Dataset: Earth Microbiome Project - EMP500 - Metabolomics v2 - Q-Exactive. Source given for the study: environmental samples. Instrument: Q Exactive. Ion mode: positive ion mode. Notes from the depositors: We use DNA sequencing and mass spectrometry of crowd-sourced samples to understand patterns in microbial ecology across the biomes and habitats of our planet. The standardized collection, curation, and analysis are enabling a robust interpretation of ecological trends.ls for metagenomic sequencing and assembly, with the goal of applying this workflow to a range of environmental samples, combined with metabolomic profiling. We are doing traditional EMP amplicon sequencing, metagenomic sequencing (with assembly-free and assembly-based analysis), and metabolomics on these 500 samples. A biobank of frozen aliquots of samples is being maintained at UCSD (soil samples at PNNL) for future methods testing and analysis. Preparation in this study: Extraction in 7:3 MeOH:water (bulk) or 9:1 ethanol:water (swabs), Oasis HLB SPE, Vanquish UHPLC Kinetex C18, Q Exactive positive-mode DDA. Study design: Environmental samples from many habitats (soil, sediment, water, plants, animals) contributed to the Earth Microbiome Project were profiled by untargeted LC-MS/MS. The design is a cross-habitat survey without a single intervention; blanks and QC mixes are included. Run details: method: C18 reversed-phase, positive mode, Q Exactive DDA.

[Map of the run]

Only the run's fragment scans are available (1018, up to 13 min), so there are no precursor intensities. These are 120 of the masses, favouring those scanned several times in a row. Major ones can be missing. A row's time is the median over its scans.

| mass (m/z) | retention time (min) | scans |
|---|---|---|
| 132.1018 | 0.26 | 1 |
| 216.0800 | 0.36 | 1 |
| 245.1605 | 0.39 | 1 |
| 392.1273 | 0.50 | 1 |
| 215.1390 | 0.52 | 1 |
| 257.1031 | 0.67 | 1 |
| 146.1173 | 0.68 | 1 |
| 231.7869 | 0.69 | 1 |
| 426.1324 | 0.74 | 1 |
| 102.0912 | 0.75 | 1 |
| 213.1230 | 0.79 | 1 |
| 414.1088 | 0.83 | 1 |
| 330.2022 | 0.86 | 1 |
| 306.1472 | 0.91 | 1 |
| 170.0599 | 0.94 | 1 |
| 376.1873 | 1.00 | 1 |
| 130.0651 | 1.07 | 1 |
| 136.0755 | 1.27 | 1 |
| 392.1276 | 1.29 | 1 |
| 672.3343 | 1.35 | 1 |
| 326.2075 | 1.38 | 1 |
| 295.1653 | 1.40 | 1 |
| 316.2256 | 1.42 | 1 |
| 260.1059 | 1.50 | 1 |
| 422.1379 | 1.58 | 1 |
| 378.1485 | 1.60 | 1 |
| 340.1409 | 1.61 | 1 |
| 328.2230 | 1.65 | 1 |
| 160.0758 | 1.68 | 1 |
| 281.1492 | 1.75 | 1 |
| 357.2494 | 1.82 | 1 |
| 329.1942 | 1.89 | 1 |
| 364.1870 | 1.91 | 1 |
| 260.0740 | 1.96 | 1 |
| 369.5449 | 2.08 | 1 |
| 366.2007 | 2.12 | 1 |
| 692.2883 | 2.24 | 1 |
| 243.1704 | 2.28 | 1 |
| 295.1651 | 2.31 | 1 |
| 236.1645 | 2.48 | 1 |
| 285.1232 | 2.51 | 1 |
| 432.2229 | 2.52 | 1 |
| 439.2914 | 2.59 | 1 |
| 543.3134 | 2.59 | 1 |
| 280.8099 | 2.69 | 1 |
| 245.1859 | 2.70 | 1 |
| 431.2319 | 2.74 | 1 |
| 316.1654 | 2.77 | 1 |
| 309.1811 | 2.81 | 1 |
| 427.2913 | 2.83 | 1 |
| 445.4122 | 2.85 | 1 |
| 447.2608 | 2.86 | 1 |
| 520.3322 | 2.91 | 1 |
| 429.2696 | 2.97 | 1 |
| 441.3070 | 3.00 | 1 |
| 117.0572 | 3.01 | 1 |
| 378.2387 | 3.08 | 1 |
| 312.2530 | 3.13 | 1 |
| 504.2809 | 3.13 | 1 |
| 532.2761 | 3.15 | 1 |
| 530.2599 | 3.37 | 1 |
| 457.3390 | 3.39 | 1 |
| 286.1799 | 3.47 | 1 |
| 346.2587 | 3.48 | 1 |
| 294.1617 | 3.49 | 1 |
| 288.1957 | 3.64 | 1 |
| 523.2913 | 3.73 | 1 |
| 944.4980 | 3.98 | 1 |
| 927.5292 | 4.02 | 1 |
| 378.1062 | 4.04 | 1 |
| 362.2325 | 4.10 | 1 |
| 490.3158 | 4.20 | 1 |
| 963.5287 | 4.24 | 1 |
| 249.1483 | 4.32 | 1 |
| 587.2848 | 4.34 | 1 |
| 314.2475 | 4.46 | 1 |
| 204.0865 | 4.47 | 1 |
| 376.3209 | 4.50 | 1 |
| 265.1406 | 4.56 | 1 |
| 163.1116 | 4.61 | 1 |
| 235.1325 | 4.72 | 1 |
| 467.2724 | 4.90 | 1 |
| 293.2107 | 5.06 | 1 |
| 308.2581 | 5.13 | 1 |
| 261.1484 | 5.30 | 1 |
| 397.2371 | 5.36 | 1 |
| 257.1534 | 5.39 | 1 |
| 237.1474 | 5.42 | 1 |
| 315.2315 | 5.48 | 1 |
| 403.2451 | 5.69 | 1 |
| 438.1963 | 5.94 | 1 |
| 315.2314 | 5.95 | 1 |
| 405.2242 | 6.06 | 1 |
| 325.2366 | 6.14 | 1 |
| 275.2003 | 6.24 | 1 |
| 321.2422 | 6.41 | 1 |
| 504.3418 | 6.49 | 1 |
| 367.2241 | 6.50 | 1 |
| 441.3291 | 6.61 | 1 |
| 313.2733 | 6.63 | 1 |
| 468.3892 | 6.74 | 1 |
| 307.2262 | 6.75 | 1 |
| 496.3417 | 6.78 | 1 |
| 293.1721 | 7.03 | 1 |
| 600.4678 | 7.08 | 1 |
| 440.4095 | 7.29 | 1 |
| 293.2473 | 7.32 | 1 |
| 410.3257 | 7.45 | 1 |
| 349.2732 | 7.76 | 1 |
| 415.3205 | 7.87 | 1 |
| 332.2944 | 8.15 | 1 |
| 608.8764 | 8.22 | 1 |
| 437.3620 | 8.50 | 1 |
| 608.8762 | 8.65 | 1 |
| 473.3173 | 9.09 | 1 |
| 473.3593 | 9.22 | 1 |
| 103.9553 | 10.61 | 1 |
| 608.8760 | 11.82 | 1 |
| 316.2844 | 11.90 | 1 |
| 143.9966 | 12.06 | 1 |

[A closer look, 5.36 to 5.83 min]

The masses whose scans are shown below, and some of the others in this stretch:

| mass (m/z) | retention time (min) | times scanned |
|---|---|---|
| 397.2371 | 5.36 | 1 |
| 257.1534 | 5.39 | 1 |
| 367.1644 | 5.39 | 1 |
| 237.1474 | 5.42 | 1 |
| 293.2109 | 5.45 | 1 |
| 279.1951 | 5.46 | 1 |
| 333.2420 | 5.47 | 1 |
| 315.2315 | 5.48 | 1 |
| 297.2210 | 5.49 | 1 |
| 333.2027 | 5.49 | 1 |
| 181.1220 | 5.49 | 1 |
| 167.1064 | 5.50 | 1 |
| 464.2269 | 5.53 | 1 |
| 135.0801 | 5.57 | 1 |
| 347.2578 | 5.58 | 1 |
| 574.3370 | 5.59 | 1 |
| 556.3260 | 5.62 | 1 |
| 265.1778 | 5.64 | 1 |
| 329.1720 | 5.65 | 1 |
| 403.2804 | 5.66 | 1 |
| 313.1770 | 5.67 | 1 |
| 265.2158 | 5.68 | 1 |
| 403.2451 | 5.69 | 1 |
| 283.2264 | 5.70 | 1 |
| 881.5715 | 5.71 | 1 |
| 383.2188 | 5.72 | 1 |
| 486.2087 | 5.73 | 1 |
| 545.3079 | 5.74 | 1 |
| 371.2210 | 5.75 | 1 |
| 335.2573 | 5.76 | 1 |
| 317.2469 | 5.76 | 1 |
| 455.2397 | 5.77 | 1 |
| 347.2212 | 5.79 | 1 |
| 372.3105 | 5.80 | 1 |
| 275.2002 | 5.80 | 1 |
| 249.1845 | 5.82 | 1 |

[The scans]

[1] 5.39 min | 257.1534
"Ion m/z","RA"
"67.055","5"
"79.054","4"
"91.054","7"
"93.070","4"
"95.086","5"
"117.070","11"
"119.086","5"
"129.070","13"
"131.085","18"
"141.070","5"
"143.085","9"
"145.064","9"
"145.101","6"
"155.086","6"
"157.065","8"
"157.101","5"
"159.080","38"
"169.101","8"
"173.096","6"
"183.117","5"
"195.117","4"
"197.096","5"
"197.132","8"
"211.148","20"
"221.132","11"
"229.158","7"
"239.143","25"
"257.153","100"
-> Composition C17H21O2+; not identified further. (p = 1.00).
Assigned peaks: m/z 67.055 C5H7+; m/z 79.054 C6H7+; m/z 91.054 C7H7+; m/z 93.070 C7H9+; m/z 95.086 C7H11+; m/z 117.070 C9H9+; m/z 119.086 C9H11+; m/z 129.070 C10H9+; m/z 131.085 C10H11+; m/z 141.070 C11H9+; m/z 143.085 C11H11+; m/z 145.064 C10H9O+; m/z 145.101 C11H13+; m/z 155.086 C12H11+; m/z 157.065 C11H9O+; m/z 157.101 C12H13+; m/z 159.080 C11H11O+ (loss of C6H10O); m/z 169.101 C13H13+ (loss of C4H8O2); m/z 173.096 C12H13O+ (loss of C5H8O); m/z 183.117 C14H15+ (loss of C3H6O2); m/z 195.117 C15H15+ (loss of C2H6O2); m/z 197.096 C14H13O+ (loss of C3H8O); m/z 197.132 C15H17+ (loss of C2H4O2); m/z 211.148 C16H19+ (loss of CH2O2); m/z 221.132 C17H17+ (loss of 2 H2O); m/z 229.158 C16H21O+ (loss of CO); m/z 239.143 C17H19O+ (loss of H2O); m/z 257.153 precursor

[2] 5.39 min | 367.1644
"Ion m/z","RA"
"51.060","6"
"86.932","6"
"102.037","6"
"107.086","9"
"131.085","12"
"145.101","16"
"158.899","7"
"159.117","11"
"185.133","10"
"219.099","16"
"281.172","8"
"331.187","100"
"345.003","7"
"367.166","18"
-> Ion formula probably C18H29ClNaO4+. (p = 0.75).
Assigned peaks: m/z 107.086 C8H11+; m/z 131.085 C10H11+; m/z 145.101 C11H13+; m/z 159.117 C12H15+; m/z 185.133 C14H17+; m/z 219.099 C11H16NaO3+; m/z 281.172 C14H26NaO4+ (loss of C4H3Cl); m/z 331.187 C18H28NaO4+ (loss of HCl); m/z 367.166 precursor

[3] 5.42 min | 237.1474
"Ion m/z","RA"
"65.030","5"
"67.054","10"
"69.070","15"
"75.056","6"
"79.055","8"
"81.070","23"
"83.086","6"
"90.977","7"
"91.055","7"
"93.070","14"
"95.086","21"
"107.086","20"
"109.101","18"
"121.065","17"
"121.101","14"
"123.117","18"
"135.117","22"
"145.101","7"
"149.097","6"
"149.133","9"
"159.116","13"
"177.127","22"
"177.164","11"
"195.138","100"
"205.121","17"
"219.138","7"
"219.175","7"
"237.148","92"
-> Ion formula probably C14H21O3+. Another ion of the same compound would help confirm this. (p = 0.58).
Assigned peaks: m/z 67.054 C5H7+; m/z 69.070 C5H9+; m/z 79.055 C6H7+; m/z 81.070 C6H9+; m/z 83.086 C6H11+; m/z 91.055 C7H7+; m/z 93.070 C7H9+; m/z 95.086 C7H11+; m/z 107.086 C8H11+; m/z 109.101 C8H13+; m/z 121.065 C8H9O+; m/z 121.101 C9H13+; m/z 123.117 C9H15+; m/z 135.117 C10H15+; m/z 145.101 C11H13+ (loss of C3H8O3); m/z 149.097 C10H13O+ (loss of C4H8O2); m/z 149.133 C11H17+ (loss of C3H4O3); m/z 159.116 C12H15+ (loss of C2H6O3); m/z 177.127 C12H17O+ (loss of C2H4O2); m/z 195.138 C12H19O2+ (loss of C2H2O); m/z 205.121 C13H17O2+ (loss of CH4O); m/z 219.138 C14H19O2+ (loss of H2O); m/z 237.148 precursor

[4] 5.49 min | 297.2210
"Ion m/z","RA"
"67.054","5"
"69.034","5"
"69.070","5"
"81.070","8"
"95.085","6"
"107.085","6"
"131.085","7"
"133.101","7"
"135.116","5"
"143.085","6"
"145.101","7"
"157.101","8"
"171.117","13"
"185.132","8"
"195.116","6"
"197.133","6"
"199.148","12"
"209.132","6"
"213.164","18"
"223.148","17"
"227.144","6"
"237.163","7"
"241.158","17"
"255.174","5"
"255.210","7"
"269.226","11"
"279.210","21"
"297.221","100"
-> Composition C21H29O+; not identified further. (p = 1.00).
Assigned peaks: m/z 67.054 C5H7+; m/z 69.034 C4H5O+; m/z 69.070 C5H9+; m/z 81.070 C6H9+; m/z 95.085 C7H11+; m/z 107.085 C8H11+; m/z 131.085 C10H11+; m/z 133.101 C10H13+; m/z 135.116 C10H15+; m/z 143.085 C11H11+; m/z 145.101 C11H13+; m/z 157.101 C12H13+; m/z 171.117 C13H15+; m/z 185.132 C14H17+; m/z 195.116 C15H15+; m/z 197.133 C15H17+; m/z 199.148 C15H19+ (loss of C6H10O); m/z 209.132 C16H17+ (loss of C5H12O); m/z 213.164 C16H21+ (loss of C5H8O); m/z 223.148 C17H19+ (loss of C4H10O); m/z 237.163 C18H21+ (loss of C3H8O); m/z 241.158 C17H21O+ (loss of C4H8); m/z 255.174 C18H23O+ (loss of C3H6); m/z 255.210 C19H27+ (loss of C2H2O); m/z 269.226 C20H29+ (loss of CO); m/z 279.210 C21H27+ (loss of H2O); m/z 297.221 precursor

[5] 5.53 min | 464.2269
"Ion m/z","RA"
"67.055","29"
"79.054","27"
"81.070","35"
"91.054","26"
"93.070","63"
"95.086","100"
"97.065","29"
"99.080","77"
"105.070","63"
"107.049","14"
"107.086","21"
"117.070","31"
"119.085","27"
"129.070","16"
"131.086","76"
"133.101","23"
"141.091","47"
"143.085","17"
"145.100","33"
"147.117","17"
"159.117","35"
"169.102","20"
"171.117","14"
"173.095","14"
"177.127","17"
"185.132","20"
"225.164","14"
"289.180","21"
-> Candidate ion formulas, none certain: C24H34NO8+, score 0.61. The first would be C24H30O8 as [M+NH4]+. If C24H34NO8+: assigned ions: 289.180 C18H25O3+, 225.164 C17H21+, 185.132 C14H17+, 177.127 C12H17O+, 173.095 C12H13O+, 171.117 C13H15+, 169.102 C13H13+, 159.117 C12H15+, 147.117 C11H15+, 145.100 C11H13+, 143.085 C11H11+, 141.091 C8H13O2+, 133.101 C10H13+, 131.086 C10H11+, 129.070 C10H9+, 119.085 C9H11+, 117.070 C9H9+, 107.086 C8H11+, 107.049 C7H7O+, 105.070 C8H9+, 99.080 C6H11O+, 97.065 C6H9O+, 95.086 C7H11+, 93.070 C7H9+, 91.054 C7H7+, 81.070 C6H9+, 79.054 C6H7+, 67.055 C5H7+.

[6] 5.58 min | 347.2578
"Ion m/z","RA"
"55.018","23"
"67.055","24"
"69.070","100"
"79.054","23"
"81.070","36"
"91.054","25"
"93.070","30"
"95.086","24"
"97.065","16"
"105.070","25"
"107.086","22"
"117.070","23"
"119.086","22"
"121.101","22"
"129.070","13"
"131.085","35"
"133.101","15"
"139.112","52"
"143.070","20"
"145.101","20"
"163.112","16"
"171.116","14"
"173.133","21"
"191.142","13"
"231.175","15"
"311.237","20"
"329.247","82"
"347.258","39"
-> Level 3: related to the [M+H-H2O]+ ion of Prostaglandin A1, CCCCCC(O)C=CC1C=CC(=O)C1CCCCCCC(=O)O, with +C2H4 (+28.0313 Da). (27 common, 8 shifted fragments) That gives C22H35O3+. The link is tentative.
Assigned peaks: m/z 55.018 C3H3O+; m/z 67.055 C5H7+; m/z 69.070 C5H9+; m/z 79.054 C6H7+; m/z 81.070 C6H9+; m/z 91.054 C7H7+; m/z 93.070 C7H9+; m/z 95.086 C7H11+; m/z 105.070 C8H9+; m/z 107.086 C8H11+; m/z 117.070 C9H9+; m/z 119.086 C9H11+; m/z 121.101 C9H13+; m/z 129.070 C10H9+; m/z 131.085 C10H11+; m/z 133.101 C10H13+; m/z 145.101 C11H13+; m/z 163.112 C11H15O+; m/z 171.116 C13H15+; m/z 173.133 C13H17+; m/z 191.142 C13H19O+; m/z 231.175 C16H23O+; m/z 311.237 C22H31O+ (loss of 2 H2O); m/z 329.247 C22H33O2+ (loss of H2O); m/z 347.258 precursor

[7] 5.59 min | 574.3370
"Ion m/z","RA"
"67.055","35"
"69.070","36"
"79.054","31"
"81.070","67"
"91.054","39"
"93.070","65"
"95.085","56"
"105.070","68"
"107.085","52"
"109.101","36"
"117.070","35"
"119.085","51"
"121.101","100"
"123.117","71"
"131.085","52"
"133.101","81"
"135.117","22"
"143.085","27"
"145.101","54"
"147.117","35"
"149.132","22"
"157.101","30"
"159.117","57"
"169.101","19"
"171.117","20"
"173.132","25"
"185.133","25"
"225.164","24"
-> Ion formula probably C32H48NO8+. (p = 0.53).
Assigned peaks: m/z 67.055 C5H7+; m/z 69.070 C5H9+; m/z 79.054 C6H7+; m/z 81.070 C6H9+; m/z 91.054 C7H7+; m/z 93.070 C7H9+; m/z 95.085 C7H11+; m/z 105.070 C8H9+; m/z 107.085 C8H11+; m/z 109.101 C8H13+; m/z 117.070 C9H9+; m/z 119.085 C9H11+; m/z 121.101 C9H13+; m/z 123.117 C9H15+; m/z 131.085 C10H11+; m/z 133.101 C10H13+; m/z 135.117 C10H15+; m/z 143.085 C11H11+; m/z 145.101 C11H13+; m/z 147.117 C11H15+; m/z 149.132 C11H17+; m/z 157.101 C12H13+; m/z 159.117 C12H15+; m/z 169.101 C13H13+; m/z 171.117 C13H15+; m/z 173.132 C13H17+; m/z 185.133 C14H17+; m/z 225.164 C17H21+

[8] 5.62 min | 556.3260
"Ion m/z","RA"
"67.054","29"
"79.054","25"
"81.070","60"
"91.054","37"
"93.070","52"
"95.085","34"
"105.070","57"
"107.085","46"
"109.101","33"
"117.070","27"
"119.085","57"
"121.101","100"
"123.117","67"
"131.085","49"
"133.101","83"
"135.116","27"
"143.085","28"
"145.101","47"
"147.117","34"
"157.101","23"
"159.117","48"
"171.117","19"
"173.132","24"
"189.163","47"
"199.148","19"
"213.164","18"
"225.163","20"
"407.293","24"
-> Candidate ion formulas, none certain: C32H46NO7+, score 0.84. If C32H46NO7+: peaks explained: 225.163 C17H21+, 213.164 C16H21+, 199.148 C15H19+, 189.163 C14H21+, 173.132 C13H17+, 171.117 C13H15+, 159.117 C12H15+, 157.101 C12H13+, 147.117 C11H15+, 145.101 C11H13+, 143.085 C11H11+, 135.116 C10H15+, 133.101 C10H13+, 131.085 C10H11+, 123.117 C9H15+, 121.101 C9H13+, 119.085 C9H11+, 117.070 C9H9+, 109.101 C8H13+, 107.085 C8H11+, 105.070 C8H9+, 95.085 C7H11+, 93.070 C7H9+, 91.054 C7H7+, 81.070 C6H9+, 79.054 C6H7+, 67.054 C5H7+.

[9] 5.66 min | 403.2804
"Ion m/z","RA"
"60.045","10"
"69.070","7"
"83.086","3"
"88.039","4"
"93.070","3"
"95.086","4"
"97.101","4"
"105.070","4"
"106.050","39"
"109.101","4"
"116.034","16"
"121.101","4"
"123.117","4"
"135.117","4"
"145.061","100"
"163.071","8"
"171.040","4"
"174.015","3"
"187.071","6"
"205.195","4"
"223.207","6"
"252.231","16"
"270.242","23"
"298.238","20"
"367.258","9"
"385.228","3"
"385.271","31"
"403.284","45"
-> Likely formula C20H38N2O6 ([M+H]+, ion C20H39N2O6+). (p = 0.99).
Possible structures for C20H38N2O6 [M+H]+ (probability): CC(C)CCCCCCCCCC(O)CC(=O)NCC(=O)NC(CO)C(=O)O (in silico) (0.12); CCCCCCCCCCCCC(O)CC(=O)NCC(=O)NC(CO)C(=O)O (in silico) (0.06); none of these (0.82)
Assigned peaks: m/z 60.045 C2H6NO+; m/z 69.070 C5H9+; m/z 88.039 C3H6NO2+; m/z 95.086 C7H11+; m/z 106.050 C3H8NO3+; m/z 109.101 C8H13+; m/z 116.034 C4H6NO3+; m/z 121.101 C9H13+; m/z 123.117 C9H15+; m/z 145.061 C5H9N2O3+; m/z 163.071 C5H11N2O4+; m/z 187.071 C7H11N2O4+; m/z 252.231 C16H30NO+; m/z 270.242 C16H32NO2+; m/z 298.238 C17H32NO3+; m/z 367.258 C20H35N2O4+ (loss of 2 H2O); m/z 403.284 precursor

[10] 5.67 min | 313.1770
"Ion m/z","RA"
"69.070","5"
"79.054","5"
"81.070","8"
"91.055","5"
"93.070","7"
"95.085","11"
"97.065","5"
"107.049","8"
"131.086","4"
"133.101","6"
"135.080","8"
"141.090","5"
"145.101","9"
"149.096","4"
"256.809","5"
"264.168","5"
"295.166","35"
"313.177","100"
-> Composition C18H26NaO3+; not identified further. Another ion of the same compound would help confirm this. (p = 0.96).
Assigned peaks: m/z 69.070 C5H9+; m/z 79.054 C6H7+; m/z 81.070 C6H9+; m/z 91.055 C7H7+; m/z 93.070 C7H9+; m/z 95.085 C7H11+; m/z 97.065 C6H9O+; m/z 107.049 C7H7O+; m/z 131.086 C10H11+; m/z 133.101 C10H13+; m/z 135.080 C9H11O+; m/z 141.090 C8H13O2+; m/z 145.101 C11H13+; m/z 149.096 C10H13O+; m/z 295.166 C18H24NaO2+ (loss of H2O); m/z 313.177 precursor

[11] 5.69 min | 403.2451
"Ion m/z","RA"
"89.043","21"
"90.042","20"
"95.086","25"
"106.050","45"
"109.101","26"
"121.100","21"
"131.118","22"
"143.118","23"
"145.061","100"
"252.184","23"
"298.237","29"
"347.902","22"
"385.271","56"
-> Fragments with one fitting formula: 145.061 C5H9N2O3+, 143.118 C7H15N2O+, 109.101 C8H13+, 106.050 C3H8NO3+, 95.086 C7H11+.

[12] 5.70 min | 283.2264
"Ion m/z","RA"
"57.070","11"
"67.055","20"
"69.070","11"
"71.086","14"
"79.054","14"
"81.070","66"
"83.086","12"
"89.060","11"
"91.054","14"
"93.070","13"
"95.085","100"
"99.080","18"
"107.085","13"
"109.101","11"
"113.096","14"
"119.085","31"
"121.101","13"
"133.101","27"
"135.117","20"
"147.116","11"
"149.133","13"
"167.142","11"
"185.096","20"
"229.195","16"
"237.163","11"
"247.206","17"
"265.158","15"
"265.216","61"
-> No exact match. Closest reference: FA 18:1;O2 ([M+H-H2O]+ 297.2424), shifted by -14.0157 (-CH2). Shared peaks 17, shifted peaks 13. That gives C17H31O3+. The scaffold is a hypothesis.
Assigned peaks: m/z 57.070 C4H9+; m/z 67.055 C5H7+; m/z 69.070 C5H9+; m/z 71.086 C5H11+; m/z 79.054 C6H7+; m/z 81.070 C6H9+; m/z 83.086 C6H11+; m/z 91.054 C7H7+; m/z 93.070 C7H9+; m/z 95.085 C7H11+; m/z 99.080 C6H11O+; m/z 107.085 C8H11+; m/z 109.101 C8H13+; m/z 113.096 C7H13O+; m/z 119.085 C9H11+; m/z 121.101 C9H13+; m/z 133.101 C10H13+; m/z 135.117 C10H15+; m/z 147.116 C11H15+; m/z 149.133 C11H17+; m/z 167.142 C11H19O+; m/z 229.195 C17H25+ (loss of 3 H2O); m/z 247.206 C17H27O+ (loss of 2 H2O); m/z 265.216 C17H29O2+ (loss of H2O)

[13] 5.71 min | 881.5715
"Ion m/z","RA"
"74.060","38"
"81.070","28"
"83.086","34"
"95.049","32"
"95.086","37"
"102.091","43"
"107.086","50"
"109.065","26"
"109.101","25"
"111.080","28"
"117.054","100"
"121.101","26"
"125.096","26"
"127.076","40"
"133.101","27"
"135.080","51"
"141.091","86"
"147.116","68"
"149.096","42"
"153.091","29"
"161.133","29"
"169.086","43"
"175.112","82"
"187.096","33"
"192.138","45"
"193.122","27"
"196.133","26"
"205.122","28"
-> Fragments with one fitting formula: 169.086 C9H13O3+, 161.133 C12H17+, 153.091 C9H13O2+, 149.096 C10H13O+, 147.116 C11H15+, 141.091 C8H13O2+, 135.080 C9H11O+, 133.101 C10H13+, 127.076 C7H11O2+, 125.096 C8H13O+, 121.101 C9H13+, 117.054 C5H9O3+, 111.080 C7H11O+, 109.101 C8H13+, 109.065 C7H9O+, 107.086 C8H11+, 102.091 C5H12NO+, 95.086 C7H11+, 95.049 C6H7O+, 83.086 C6H11+, 81.070 C6H9+, 74.060 C3H8NO+.

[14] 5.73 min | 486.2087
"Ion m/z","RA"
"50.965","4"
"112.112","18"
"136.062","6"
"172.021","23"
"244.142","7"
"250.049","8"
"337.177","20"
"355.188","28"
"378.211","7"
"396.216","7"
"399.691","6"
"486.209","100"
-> Fragments with one fitting formula: 136.062 C5H6N5+, 112.112 C7H14N+. Possible markers: 136.062 (protonated adenine).

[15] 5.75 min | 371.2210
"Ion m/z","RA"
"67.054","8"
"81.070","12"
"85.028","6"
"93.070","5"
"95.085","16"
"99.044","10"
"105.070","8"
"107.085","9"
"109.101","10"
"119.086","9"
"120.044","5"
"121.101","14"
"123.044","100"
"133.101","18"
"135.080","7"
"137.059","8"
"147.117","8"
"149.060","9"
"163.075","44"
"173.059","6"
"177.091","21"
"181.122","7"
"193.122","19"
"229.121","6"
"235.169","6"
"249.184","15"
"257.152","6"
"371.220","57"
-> Ion formula probably C23H31O4+. (p = 0.70).
Assigned peaks: m/z 67.054 C5H7+; m/z 81.070 C6H9+; m/z 85.028 C4H5O2+; m/z 93.070 C7H9+; m/z 95.085 C7H11+; m/z 99.044 C5H7O2+; m/z 105.070 C8H9+; m/z 107.085 C8H11+; m/z 109.101 C8H13+; m/z 119.086 C9H11+; m/z 121.101 C9H13+; m/z 123.044 C7H7O2+; m/z 133.101 C10H13+; m/z 135.080 C9H11O+; m/z 137.059 C8H9O2+; m/z 147.117 C11H15+; m/z 149.060 C9H9O2+; m/z 163.075 C10H11O2+; m/z 173.059 C11H9O2+; m/z 177.091 C11H13O2+; m/z 181.122 C11H17O2+; m/z 193.122 C12H17O2+; m/z 235.169 C15H23O2+; m/z 249.184 C16H25O2+; m/z 371.220 precursor

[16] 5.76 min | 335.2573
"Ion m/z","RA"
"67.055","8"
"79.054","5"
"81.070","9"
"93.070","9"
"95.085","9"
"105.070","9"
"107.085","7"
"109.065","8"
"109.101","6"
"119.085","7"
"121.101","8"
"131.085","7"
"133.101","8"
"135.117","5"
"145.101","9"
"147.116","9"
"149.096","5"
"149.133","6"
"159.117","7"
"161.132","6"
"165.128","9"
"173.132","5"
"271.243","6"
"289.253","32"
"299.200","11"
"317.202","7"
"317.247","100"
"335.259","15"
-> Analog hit: FA 18:2;O3 | [M+H-2H2O]+ | delta +42.0470 | +C3H6. (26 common, 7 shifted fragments) Ion formula C21H35O3+. The scaffold is a hypothesis.
Assigned peaks: m/z 67.055 C5H7+; m/z 79.054 C6H7+; m/z 81.070 C6H9+; m/z 93.070 C7H9+; m/z 95.085 C7H11+; m/z 105.070 C8H9+; m/z 107.085 C8H11+; m/z 109.065 C7H9O+; m/z 109.101 C8H13+; m/z 119.085 C9H11+; m/z 121.101 C9H13+; m/z 131.085 C10H11+; m/z 133.101 C10H13+; m/z 135.117 C10H15+; m/z 145.101 C11H13+; m/z 147.116 C11H15+; m/z 149.096 C10H13O+; m/z 149.133 C11H17+; m/z 159.117 C12H15+; m/z 161.132 C12H17+; m/z 165.128 C11H17O+; m/z 173.132 C13H17+; m/z 289.253 C20H33O+ (loss of CH2O2); m/z 317.247 C21H33O2+ (loss of H2O); m/z 335.259 precursor

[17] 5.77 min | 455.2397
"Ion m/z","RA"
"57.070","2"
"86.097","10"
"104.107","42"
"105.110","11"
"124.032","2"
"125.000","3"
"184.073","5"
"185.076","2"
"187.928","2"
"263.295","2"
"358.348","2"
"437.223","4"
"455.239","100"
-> Fragments with one fitting formula: 104.107 C5H14NO+, 86.097 C5H12N+. Possible markers: 104.107 (choline).

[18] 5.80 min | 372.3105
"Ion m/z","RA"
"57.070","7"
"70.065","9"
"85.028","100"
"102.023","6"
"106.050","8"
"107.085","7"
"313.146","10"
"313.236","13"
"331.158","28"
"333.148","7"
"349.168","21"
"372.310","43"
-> Composition C21H42NO4+; not identified further. (p = 0.98).
Assigned peaks: m/z 57.070 C4H9+; m/z 70.065 C4H8N+; m/z 85.028 C4H5O2+; m/z 106.050 C3H8NO3+; m/z 107.085 C8H11+; m/z 372.310 precursor

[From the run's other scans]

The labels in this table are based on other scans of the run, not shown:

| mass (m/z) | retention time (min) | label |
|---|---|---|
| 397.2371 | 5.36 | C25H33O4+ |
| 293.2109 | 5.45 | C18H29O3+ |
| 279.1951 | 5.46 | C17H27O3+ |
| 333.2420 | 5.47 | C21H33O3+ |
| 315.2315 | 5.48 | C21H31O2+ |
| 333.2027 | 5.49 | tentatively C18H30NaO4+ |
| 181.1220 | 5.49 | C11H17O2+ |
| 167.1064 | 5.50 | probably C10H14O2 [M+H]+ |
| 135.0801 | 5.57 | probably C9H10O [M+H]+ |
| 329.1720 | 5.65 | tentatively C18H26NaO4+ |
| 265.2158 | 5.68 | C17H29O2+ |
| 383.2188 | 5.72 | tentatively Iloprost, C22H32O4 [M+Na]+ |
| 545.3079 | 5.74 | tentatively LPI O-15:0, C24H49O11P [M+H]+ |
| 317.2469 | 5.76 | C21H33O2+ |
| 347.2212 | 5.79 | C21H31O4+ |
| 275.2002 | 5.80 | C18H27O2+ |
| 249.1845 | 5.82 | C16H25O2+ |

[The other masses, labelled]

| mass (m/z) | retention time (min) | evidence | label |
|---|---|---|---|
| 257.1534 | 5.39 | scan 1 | C17H21O2+ |
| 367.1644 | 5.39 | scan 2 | tentatively C18H29ClNaO4+ |
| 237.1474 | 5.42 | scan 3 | tentatively C14H21O3+ |
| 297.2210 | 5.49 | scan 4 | C21H29O+ |
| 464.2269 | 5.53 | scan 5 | no label |
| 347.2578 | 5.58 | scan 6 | C22H35O3+ |
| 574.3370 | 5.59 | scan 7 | tentatively C32H48NO8+ |
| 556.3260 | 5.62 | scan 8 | no label |
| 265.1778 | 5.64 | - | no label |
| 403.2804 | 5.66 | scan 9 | probably C20H38N2O6 [M+H]+ |
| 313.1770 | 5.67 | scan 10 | probably C18H26NaO3+ |
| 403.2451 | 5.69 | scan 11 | no label |
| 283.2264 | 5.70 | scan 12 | C17H31O3+ |
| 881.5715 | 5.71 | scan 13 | no label |
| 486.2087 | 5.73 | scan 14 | no label |
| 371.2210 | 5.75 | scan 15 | tentatively C23H31O4+ |
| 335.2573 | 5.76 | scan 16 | C21H35O3+ |
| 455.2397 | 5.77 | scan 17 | no label |
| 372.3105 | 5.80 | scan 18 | C21H42NO4+ |